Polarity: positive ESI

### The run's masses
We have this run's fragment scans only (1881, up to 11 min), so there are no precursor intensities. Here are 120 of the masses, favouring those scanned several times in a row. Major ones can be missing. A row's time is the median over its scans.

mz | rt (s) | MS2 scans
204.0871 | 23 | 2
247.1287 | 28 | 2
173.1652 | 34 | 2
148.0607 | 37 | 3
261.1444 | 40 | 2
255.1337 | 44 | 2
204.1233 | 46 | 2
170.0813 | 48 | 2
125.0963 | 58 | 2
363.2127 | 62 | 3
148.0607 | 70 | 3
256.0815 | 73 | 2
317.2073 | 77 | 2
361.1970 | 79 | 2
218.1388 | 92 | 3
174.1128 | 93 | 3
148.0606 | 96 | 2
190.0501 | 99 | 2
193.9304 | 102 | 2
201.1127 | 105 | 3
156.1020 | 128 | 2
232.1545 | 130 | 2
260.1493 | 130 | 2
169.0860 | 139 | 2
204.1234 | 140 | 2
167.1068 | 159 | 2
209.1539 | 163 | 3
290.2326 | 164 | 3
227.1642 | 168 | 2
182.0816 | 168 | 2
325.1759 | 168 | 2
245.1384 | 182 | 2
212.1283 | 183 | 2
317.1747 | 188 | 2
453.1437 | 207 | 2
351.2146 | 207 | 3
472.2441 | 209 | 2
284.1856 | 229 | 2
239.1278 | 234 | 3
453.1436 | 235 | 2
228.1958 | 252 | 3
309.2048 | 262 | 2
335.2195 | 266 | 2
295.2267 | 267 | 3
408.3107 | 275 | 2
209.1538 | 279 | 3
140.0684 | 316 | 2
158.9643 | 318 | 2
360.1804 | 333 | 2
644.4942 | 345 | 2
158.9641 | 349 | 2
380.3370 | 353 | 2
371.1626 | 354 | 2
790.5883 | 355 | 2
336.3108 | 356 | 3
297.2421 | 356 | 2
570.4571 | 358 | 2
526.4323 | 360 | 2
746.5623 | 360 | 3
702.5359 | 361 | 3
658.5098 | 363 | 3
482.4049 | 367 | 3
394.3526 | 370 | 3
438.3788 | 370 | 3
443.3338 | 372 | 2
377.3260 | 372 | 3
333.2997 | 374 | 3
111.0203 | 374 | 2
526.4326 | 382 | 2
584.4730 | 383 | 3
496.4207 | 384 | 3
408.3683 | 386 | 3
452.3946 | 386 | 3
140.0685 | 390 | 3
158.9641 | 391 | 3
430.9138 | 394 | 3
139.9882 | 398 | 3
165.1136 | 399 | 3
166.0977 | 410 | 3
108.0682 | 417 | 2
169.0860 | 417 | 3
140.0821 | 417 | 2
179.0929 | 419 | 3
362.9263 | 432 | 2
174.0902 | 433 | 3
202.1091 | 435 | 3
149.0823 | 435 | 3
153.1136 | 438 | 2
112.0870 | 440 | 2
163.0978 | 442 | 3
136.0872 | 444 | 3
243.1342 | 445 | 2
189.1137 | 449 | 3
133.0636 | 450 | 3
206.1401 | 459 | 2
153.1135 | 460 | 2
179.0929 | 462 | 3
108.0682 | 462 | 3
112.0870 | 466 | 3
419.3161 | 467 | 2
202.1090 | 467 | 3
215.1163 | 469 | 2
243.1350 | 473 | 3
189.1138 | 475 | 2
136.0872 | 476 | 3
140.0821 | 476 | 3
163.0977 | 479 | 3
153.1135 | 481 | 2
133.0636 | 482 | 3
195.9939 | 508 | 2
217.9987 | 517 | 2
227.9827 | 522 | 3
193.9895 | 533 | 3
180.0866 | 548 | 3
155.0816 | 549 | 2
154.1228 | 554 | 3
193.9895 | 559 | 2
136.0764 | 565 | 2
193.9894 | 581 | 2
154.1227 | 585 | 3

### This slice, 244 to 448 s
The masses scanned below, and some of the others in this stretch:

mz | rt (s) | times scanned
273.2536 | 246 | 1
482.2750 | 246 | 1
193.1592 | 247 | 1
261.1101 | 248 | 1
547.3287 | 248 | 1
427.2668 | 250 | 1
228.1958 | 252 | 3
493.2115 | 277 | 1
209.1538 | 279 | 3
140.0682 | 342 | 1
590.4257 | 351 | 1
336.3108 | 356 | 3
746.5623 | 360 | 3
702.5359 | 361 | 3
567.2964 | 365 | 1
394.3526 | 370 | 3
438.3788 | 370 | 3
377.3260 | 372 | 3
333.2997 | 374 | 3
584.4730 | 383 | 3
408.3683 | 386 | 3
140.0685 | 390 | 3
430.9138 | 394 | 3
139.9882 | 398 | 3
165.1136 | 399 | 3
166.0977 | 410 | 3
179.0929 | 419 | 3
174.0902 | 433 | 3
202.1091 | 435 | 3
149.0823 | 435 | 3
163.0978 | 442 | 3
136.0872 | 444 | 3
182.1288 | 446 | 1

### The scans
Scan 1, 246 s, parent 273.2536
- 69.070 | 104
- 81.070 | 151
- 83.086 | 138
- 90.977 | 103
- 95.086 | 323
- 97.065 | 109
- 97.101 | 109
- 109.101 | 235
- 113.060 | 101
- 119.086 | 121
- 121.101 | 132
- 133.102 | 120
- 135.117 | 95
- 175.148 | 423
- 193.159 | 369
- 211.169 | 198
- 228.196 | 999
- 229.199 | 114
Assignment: Formula candidates: C15H33N2O2+ 0.12. Losses from the precursor: C2H7N to 228.196. Small ions: 109.101 C8H13+, 97.101 C7H13+, 95.086 C7H11+, 83.086 C6H11+, 81.070 C6H9+, 69.070 C5H9+.

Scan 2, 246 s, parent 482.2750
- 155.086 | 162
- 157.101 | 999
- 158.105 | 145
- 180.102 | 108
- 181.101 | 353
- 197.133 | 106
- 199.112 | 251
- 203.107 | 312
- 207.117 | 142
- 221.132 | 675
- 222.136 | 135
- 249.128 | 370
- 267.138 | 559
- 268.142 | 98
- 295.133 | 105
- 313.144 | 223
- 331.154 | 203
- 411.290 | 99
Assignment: Ion C25H40NO8+, likely [M+NH4]+ of C25H36O8; structure open.
Peaks:
155.086 = C12H11+
157.101 = C12H13+
180.102 = C10H14NO2+
181.101 = C14H13+
197.133 = C15H17+
199.112 = C14H15O+
203.107 = C13H15O2+
207.117 = C16H15+
221.132 = C17H17+
249.128 = C18H17O+

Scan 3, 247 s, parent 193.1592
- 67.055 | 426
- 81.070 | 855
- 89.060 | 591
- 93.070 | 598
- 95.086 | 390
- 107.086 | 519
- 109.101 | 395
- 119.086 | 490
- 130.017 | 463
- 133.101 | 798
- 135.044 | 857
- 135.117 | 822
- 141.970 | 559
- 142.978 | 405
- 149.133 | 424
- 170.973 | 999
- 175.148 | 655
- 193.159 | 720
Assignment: Losses from the precursor: H2O to 175.148. Small ions: 149.133 C11H17+, 135.117 C10H15+, 133.101 C10H13+, 119.086 C9H11+, 109.101 C8H13+, 107.086 C8H11+, 95.086 C7H11+, 93.070 C7H9+, 81.070 C6H9+, 67.055 C5H7+.

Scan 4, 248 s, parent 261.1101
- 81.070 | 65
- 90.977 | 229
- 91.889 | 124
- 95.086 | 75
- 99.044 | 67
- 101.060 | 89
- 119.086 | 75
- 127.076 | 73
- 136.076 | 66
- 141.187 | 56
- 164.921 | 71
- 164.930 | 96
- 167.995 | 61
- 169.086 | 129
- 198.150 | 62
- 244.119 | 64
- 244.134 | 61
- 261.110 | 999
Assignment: The ion is C13H18NaO4+. Another ion of the same compound would help confirm this.

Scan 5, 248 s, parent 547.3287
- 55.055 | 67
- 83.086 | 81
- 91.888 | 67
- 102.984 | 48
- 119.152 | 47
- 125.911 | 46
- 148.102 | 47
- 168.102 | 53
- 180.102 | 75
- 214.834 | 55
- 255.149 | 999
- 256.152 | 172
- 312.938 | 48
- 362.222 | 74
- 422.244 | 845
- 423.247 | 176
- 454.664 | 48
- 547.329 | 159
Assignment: Ion C32H43N4O4+, likely [M+H]+ of C32H42N4O4; structure open.
Peaks:
55.055 = C4H7+
83.086 = C6H11+
168.102 = C9H14NO2+
180.102 = C10H14NO2+
255.149 = C16H19N2O+
362.222 = C23H28N3O+
422.244 = C25H32N3O3+
547.329 = C32H43N4O4+ (precursor)

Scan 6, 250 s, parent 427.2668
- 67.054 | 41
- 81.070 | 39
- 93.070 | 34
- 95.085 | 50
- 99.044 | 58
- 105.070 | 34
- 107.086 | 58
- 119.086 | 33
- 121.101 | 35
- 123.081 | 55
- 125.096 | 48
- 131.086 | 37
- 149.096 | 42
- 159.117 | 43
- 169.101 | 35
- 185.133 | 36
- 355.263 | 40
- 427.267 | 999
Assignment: Ion C21H40NaO7+, likely [M+Na]+ of C21H40O7; structure open. Another ion of the same compound would help confirm this.
Peaks:
67.054 = C5H7+
81.070 = C6H9+
93.070 = C7H9+
95.085 = C7H11+
99.044 = C5H7O2+
105.070 = C8H9+
107.086 = C8H11+
119.086 = C9H11+
121.101 = C9H13+
123.081 = C8H11O+
125.096 = C8H13O+
131.086 = C10H11+
149.096 = C10H13O+
159.117 = C12H15+
169.101 = C13H13+
185.133 = C14H17+
427.267 = C21H40NaO7+ (precursor)

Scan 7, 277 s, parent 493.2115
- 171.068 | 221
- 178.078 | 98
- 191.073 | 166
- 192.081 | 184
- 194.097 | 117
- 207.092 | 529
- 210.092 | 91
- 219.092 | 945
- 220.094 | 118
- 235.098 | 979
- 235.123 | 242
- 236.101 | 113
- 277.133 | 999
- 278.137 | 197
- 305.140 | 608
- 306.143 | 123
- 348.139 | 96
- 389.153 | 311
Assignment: Ion C26H30ClN6O2+, likely [M+H]+ of C26H29ClN6O2; structure open.
Peaks:
171.068 = C8H12ClN2+
191.073 = C14H9N+•
192.081 = C14H10N+
194.097 = C14H12N+
207.092 = C14H11N2+
210.092 = C14H12NO+
219.092 = C15H11N2+
235.098 = C14H11N4+
235.123 = C16H15N2+
277.133 = C18H17N2O+
305.140 = C18H17N4O+
389.153 = C23H22ClN4+

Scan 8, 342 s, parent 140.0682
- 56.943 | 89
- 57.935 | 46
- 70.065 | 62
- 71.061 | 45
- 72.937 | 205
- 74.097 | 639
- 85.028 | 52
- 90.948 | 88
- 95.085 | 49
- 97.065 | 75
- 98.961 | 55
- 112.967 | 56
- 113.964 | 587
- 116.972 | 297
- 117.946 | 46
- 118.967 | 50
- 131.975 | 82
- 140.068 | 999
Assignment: Small ions: 71.061 C3H7N2+, 70.065 C4H8N+.

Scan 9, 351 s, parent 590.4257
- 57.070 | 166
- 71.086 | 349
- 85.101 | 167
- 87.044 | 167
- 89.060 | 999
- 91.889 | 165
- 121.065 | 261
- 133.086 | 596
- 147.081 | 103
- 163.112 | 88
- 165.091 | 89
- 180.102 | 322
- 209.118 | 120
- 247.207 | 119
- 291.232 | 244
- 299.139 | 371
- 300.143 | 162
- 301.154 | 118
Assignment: The ion is C31H60NO9+.
Peaks:
57.070 = C4H9+
71.086 = C5H11+
85.101 = C6H13+
87.044 = C4H7O2+
121.065 = C8H9O+
147.081 = C10H11O+
163.112 = C11H15O+
165.091 = C10H13O2+
180.102 = C10H14NO2+
209.118 = C12H17O3+
247.207 = C17H27O+
291.232 = C19H31O2+

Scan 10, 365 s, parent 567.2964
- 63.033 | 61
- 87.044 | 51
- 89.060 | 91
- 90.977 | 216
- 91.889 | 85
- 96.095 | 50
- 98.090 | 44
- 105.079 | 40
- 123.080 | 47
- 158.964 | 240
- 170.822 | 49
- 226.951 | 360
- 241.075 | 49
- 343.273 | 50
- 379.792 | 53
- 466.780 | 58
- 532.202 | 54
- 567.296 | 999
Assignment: Small ions: 123.080 C8H11O+, 89.060 C4H9O2+, 87.044 C4H7O2+.

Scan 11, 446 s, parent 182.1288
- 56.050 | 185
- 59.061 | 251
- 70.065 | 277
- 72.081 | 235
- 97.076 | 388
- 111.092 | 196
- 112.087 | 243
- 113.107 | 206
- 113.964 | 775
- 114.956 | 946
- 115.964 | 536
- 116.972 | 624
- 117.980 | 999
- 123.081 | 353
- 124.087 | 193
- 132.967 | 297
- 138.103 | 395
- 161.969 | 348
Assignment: Small ions: 138.103 C7H12N3+, 124.087 C6H10N3+, 123.081 C8H11O+, 113.107 C6H13N2+, 112.087 C5H10N3+, 111.092 C6H11N2+, 97.076 C5H9N2+, 72.081 C4H10N+, 70.065 C4H8N+, 59.061 C2H7N2+, 56.050 C3H6N+.

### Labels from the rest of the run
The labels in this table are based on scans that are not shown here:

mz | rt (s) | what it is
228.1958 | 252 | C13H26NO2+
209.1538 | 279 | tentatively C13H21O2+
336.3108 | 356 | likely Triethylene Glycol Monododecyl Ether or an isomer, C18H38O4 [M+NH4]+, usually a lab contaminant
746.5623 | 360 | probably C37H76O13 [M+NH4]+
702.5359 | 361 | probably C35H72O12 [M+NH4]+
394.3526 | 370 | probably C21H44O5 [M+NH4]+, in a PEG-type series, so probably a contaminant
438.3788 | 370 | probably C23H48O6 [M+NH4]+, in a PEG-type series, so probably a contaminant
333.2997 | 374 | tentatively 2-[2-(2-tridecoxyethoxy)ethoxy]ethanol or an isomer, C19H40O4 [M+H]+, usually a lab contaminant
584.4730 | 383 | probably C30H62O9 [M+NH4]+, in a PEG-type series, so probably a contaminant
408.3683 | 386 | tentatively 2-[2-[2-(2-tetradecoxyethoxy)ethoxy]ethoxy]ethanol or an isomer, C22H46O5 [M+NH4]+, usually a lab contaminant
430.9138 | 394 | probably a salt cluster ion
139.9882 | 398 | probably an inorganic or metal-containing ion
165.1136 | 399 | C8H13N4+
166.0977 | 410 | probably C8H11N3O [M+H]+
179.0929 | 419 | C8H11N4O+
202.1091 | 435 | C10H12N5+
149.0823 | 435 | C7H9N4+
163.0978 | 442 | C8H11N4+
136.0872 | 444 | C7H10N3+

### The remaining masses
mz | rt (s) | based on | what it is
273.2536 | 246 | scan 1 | unlabelled
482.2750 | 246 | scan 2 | probably C25H36O8 [M+NH4]+
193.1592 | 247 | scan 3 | unlabelled
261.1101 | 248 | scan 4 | probably C13H18NaO4+
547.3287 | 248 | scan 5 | probably C32H42N4O4 [M+H]+
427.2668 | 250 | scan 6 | probably C21H40O7 [M+Na]+
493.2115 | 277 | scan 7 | probably C26H29ClN6O2 [M+H]+
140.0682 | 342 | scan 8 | unlabelled
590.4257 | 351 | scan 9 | C31H60NO9+
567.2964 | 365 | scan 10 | unlabelled
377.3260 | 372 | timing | probably [M+H]+ of the molecule that gives 394.3526 (C21H44O5), in a PEG-type series, so probably a contaminant
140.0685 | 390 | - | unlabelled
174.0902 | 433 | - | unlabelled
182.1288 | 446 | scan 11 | unlabelled

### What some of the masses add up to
- At 370 s, 2 masses probably come from one molecule, C21H44O5, in a PEG-type series, so probably a contaminant: 394.3526 [M+NH4]+ and 377.3260 [M+H]+.